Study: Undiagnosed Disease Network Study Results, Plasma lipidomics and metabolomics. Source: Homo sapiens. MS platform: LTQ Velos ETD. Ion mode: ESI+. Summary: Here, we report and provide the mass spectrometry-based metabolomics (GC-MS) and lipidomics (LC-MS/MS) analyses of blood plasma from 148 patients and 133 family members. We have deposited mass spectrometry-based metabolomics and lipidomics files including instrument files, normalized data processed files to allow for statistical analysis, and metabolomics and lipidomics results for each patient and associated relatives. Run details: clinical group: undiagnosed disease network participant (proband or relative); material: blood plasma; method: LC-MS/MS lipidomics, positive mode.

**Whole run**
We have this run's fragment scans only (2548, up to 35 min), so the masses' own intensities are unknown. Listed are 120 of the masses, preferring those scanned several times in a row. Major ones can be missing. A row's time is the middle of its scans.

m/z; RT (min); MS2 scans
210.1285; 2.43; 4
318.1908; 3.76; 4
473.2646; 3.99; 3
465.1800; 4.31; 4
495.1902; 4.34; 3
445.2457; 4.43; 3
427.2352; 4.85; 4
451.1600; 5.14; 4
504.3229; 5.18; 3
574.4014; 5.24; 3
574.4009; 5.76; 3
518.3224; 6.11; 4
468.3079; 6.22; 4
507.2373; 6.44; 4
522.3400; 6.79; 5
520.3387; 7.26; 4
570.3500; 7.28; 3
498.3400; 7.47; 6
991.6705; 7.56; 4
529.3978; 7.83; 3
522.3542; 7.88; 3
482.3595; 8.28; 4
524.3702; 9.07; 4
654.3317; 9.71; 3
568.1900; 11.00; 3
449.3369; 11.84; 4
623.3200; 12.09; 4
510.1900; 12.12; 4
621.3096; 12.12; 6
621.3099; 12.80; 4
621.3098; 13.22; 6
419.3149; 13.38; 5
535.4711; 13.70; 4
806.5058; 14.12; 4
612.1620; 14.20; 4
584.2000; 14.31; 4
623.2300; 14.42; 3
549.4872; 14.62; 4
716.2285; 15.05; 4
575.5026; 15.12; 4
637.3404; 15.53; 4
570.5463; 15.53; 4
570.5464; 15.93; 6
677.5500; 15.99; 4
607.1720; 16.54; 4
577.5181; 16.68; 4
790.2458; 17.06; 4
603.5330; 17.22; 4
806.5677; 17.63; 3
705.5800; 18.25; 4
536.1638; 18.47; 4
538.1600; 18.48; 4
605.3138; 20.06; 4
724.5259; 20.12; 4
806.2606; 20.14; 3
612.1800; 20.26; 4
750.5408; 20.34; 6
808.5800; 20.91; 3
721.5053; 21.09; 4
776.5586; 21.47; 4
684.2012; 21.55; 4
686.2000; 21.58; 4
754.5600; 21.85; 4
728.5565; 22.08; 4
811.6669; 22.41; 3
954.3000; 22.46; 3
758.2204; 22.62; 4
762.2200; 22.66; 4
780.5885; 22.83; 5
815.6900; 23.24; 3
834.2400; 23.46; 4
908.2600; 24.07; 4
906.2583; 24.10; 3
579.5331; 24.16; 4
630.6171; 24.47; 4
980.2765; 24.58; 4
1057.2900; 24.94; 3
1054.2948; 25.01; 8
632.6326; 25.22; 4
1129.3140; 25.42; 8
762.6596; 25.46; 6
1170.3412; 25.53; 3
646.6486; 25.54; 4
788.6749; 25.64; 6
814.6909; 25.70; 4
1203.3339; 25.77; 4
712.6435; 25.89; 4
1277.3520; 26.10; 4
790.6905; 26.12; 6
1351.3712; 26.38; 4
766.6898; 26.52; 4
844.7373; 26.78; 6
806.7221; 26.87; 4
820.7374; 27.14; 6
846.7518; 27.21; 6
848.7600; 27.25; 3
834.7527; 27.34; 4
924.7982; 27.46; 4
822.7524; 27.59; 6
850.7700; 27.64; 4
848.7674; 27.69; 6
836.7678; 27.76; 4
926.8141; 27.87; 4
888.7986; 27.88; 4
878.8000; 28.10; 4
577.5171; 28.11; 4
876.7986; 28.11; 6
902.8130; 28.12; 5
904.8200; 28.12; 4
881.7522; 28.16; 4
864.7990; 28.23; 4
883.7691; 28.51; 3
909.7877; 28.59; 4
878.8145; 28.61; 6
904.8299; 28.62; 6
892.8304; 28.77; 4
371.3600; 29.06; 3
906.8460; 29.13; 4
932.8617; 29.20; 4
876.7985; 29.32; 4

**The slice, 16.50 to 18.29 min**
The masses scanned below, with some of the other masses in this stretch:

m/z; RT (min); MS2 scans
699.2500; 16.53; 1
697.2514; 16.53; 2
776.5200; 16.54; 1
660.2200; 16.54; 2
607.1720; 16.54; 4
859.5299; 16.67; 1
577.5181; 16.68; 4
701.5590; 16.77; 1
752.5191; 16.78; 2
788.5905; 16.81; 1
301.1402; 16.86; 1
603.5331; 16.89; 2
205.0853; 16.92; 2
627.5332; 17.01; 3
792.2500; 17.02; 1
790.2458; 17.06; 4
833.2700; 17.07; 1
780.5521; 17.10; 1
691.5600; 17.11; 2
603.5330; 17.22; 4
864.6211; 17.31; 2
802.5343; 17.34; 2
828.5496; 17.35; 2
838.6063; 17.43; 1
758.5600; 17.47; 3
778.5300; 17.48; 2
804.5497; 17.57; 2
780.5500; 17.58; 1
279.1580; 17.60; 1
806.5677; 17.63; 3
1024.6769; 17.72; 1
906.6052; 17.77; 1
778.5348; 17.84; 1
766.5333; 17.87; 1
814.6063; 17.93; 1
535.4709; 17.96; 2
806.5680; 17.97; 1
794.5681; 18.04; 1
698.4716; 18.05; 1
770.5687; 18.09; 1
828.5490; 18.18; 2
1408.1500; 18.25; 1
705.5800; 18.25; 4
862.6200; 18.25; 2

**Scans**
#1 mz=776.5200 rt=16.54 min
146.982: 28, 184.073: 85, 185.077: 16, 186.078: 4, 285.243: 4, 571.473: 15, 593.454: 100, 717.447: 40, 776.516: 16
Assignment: Tentatively the lipid PC 34:4 (C42H76NO8P, [M+Na]+).
Peak assignments:
- 776.516 C42H76NNaO8P+ (precursor)
- 717.447 C39H67NaO8P+ (loss of C3H9N)
- 571.473 C37H63O4+
- 285.243 C17H33O3+
- 146.982 C2H5NaO4P+

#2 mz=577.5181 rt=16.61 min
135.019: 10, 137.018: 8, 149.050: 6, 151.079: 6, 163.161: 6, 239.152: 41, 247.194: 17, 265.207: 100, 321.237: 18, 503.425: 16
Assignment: Composition C37H69O4+; not identified further. A better scan would help confirm this. Much of the strong signal is not assigned to this ion.

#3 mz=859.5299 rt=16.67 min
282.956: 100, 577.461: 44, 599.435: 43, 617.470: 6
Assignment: Tentative composition C43H81NaO13P+. A better scan would help confirm this.

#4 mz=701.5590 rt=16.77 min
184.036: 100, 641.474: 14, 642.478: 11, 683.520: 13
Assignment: Tentative composition C39H78N2O6P+. A better scan would help confirm this.
Peak assignments:
- 184.036 C4H11NO5P+

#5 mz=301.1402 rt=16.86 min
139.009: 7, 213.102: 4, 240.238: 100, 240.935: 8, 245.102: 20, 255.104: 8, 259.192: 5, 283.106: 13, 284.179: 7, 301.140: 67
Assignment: Composition C16H22NaO4+; not identified further. This ion alone may not settle the call.

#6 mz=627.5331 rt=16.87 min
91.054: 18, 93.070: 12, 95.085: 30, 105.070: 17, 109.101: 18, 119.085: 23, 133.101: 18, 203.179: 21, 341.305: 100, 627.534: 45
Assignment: Tentative composition C41H71O4+.
Peak assignments:
- 627.534 C41H71O4+ (precursor)
- 341.305 C21H41O3+
- 203.179 C15H23+
- 133.101 C10H13+
- 119.085 C9H11+
- 109.101 C8H13+
- 105.070 C8H9+
- 95.085 C7H11+
- 93.070 C7H9+
- 91.054 C7H7+

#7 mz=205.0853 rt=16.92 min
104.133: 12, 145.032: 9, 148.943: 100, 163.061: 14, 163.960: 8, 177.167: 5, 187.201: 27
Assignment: Tentative composition C12H13O3+. A better scan would help confirm this. Much of the strong signal is not assigned to this ion.

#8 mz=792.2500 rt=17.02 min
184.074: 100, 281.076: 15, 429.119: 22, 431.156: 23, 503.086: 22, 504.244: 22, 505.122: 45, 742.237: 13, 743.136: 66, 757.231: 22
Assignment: Likely siloxane background ion. A better scan would help confirm this.

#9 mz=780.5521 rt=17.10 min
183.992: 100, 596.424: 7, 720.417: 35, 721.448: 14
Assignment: Tentative composition C44H79NO8P+. Likely class: Glycerophospholipids.
Peak assignments:
- 183.992 C7H5O4P+•

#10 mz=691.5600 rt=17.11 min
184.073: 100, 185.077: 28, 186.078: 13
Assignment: Likely inorganic or metal-containing ion. A better scan would help confirm this.

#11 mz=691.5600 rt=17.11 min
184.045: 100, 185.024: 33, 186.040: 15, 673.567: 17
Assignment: Likely inorganic or metal-containing ion. A better scan would help confirm this.

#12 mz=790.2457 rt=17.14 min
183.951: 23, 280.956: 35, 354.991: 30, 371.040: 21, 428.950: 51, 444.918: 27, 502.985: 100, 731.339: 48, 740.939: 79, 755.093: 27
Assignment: Likely siloxane background ion. A better scan would help confirm this.

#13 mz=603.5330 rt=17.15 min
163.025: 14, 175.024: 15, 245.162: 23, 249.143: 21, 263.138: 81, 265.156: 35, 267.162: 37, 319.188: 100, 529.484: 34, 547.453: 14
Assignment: Tentative composition C39H71O4+. A better scan would help confirm this. Much of the strong signal is not assigned to this ion.

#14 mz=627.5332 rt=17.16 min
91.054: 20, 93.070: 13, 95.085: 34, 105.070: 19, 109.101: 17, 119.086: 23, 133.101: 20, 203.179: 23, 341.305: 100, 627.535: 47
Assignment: Tentative composition C41H71O4+.
Peak assignments:
- 627.535 C41H71O4+ (precursor)
- 341.305 C21H41O3+
- 203.179 C15H23+
- 133.101 C10H13+
- 119.086 C9H11+
- 109.101 C8H13+
- 105.070 C8H9+
- 95.085 C7H11+
- 93.070 C7H9+
- 91.054 C7H7+

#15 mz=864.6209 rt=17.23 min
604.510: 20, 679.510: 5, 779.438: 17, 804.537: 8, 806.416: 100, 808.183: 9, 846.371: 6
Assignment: Tentative composition C46H90NO11S+. A better scan would help confirm this. Much of the strong signal is not assigned to this ion.

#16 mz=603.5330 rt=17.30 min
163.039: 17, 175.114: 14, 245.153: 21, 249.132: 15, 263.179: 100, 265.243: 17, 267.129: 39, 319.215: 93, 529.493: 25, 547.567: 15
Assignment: Tentative composition C39H71O4+. A better scan would help confirm this.

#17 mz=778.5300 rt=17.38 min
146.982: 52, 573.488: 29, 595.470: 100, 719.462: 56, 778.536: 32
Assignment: Tentative composition C42H78NNaO8P+.
Peak assignments:
- 778.536 C42H78NNaO8P+ (precursor)
- 719.462 C39H69NaO8P+ (loss of C3H9N)
- 573.488 C37H65O4+
- 146.982 C2H5NaO4P+

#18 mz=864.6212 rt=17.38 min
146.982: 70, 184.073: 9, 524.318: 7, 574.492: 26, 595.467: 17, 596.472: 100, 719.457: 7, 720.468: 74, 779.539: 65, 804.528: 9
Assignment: Tentative composition C46H90NO11S+. A better scan would help confirm this.

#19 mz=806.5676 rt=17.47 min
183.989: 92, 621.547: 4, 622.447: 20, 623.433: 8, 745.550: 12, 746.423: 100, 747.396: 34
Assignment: Tentative composition C46H81NO8P+. Much of the strong signal is not assigned to this ion.

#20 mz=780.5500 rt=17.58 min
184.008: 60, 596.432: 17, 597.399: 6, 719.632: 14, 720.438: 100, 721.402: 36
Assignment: Tentative composition C44H79NO8P+. A better scan would help confirm this. Much of the strong signal is not assigned to this ion.

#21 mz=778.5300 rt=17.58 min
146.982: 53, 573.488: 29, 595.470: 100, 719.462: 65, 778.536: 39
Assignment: Tentative composition C42H78NNaO8P+.
Peak assignments:
- 778.536 C42H78NNaO8P+ (precursor)
- 719.462 C39H69NaO8P+ (loss of C3H9N)
- 573.488 C37H65O4+
- 146.982 C2H5NaO4P+

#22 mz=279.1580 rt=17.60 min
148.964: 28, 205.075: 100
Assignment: Composition C16H23O4+; not identified further. A better scan would help confirm this. Much of the strong signal is not assigned to this ion.

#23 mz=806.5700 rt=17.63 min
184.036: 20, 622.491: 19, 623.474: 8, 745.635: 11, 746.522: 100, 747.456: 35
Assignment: Tentative composition C46H81NO8P+.
Peak assignments:
- 746.522 C44H75O7P+•
- 184.036 C4H11NO5P+

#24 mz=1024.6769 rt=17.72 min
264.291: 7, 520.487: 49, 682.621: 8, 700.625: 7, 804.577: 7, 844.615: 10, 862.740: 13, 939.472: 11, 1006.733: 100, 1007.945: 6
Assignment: Tentative composition C52H98NO18+. A better scan would help confirm this. Much of the strong signal is not assigned to this ion.

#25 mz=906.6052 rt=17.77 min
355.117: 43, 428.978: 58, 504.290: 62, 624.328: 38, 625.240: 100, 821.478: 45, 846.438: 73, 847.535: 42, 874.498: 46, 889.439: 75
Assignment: Tentative composition C47H89NO13P+. Much of the strong signal is not assigned to this ion.

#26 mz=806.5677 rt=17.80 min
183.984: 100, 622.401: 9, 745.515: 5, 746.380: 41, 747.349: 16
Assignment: Composition C46H81NO8P+; not identified further. A better scan would help confirm this. Much of the strong signal is not assigned to this ion.

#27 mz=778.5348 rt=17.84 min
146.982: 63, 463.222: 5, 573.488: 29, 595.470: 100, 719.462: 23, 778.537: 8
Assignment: Tentative composition C42H78NNaO8P+.
Peak assignments:
- 778.537 C42H78NNaO8P+ (precursor)
- 719.462 C39H69NaO8P+ (loss of C3H9N)
- 573.488 C37H65O4+
- 463.222 C23H37NaO6P+
- 146.982 C2H5NaO4P+

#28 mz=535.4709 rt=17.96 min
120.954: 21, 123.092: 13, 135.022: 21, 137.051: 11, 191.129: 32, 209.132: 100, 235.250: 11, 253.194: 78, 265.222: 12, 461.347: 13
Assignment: Tentative composition C34H63O4+.
Peak assignments:
- 253.194 C19H25+
- 209.132 C16H17+

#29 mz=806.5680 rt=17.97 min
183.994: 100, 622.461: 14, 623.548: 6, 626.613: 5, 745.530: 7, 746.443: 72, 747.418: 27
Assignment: Tentative composition C46H81NO8P+. A better scan would help confirm this.

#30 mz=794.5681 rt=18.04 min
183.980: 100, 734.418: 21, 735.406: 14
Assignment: Tentative composition C45H81NO8P+. A better scan would help confirm this.

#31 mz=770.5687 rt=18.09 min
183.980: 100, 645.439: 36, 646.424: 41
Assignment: Tentative composition C43H81NO8P+. A better scan would help confirm this.

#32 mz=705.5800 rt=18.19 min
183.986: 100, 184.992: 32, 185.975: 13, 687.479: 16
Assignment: Tentative composition C40H82O7P+. A better scan would help confirm this. Much of the strong signal is not assigned to this ion.

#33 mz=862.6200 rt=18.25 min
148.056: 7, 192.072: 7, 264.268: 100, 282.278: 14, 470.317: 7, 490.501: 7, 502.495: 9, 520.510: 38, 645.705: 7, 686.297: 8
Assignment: Likely formula C46H87NO13 ([M+H]+, ion C46H88NO13+). A better scan would help confirm this.
Peak assignments:
- 264.268 C18H34N+

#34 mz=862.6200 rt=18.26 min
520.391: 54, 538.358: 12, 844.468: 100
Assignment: Tentative composition C46H88NO13+. A better scan would help confirm this. Much of the strong signal is not assigned to this ion.

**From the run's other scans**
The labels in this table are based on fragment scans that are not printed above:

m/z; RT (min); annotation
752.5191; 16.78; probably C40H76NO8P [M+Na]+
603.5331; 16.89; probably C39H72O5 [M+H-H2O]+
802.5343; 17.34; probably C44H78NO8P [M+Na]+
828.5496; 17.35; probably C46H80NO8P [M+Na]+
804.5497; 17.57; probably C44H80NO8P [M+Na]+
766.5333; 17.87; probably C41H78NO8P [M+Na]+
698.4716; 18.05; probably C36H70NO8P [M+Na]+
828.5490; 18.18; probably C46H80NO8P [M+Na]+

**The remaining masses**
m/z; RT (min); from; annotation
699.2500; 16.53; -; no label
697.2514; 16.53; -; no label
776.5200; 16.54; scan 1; tentatively PC 34:4, C42H76NO8P [M+Na]+
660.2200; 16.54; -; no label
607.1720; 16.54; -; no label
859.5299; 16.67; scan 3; tentatively C43H81NaO13P+
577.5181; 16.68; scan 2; probably C37H69O4+ (the spectrum may be mixed)
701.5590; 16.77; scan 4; tentatively C39H78N2O6P+
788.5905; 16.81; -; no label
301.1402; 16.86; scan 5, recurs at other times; probably C16H22NaO4+ (perhaps background, or a peak's tail)
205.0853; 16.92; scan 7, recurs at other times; tentatively C12H13O3+ (the spectrum may be mixed) (perhaps background, or a peak's tail)
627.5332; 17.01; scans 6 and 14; tentatively C41H71O4+
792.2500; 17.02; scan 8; probably a siloxane background ion
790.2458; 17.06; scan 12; probably a siloxane background ion
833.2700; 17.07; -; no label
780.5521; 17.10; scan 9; tentatively C44H79NO8P+
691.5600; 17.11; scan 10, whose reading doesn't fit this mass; no label
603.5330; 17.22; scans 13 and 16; tentatively C39H71O4+ (the spectrum may be mixed)
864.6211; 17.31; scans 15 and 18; tentatively C46H90NO11S+ (the spectrum may be mixed)
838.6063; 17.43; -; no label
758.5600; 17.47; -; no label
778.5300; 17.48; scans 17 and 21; tentatively C42H78NNaO8P+
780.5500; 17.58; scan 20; tentatively C44H79NO8P+ (the spectrum may be mixed)
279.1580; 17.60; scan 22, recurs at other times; probably C16H23O4+ (the spectrum may be mixed) (perhaps background, or a peak's tail)
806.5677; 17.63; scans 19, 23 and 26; tentatively C46H81NO8P+ (the spectrum may be mixed)
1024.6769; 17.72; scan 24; tentatively C52H98NO18+ (the spectrum may be mixed)
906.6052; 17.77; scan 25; tentatively C47H89NO13P+ (the spectrum may be mixed)
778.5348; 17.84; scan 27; tentatively C42H78NNaO8P+
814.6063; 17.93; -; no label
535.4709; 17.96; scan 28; tentatively C34H63O4+
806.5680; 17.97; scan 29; tentatively C46H81NO8P+
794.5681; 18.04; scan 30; tentatively C45H81NO8P+
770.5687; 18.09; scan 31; tentatively C43H81NO8P+
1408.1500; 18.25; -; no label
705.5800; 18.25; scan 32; tentatively C40H82O7P+ (the spectrum may be mixed)
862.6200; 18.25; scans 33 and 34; probably C46H87NO13 [M+H]+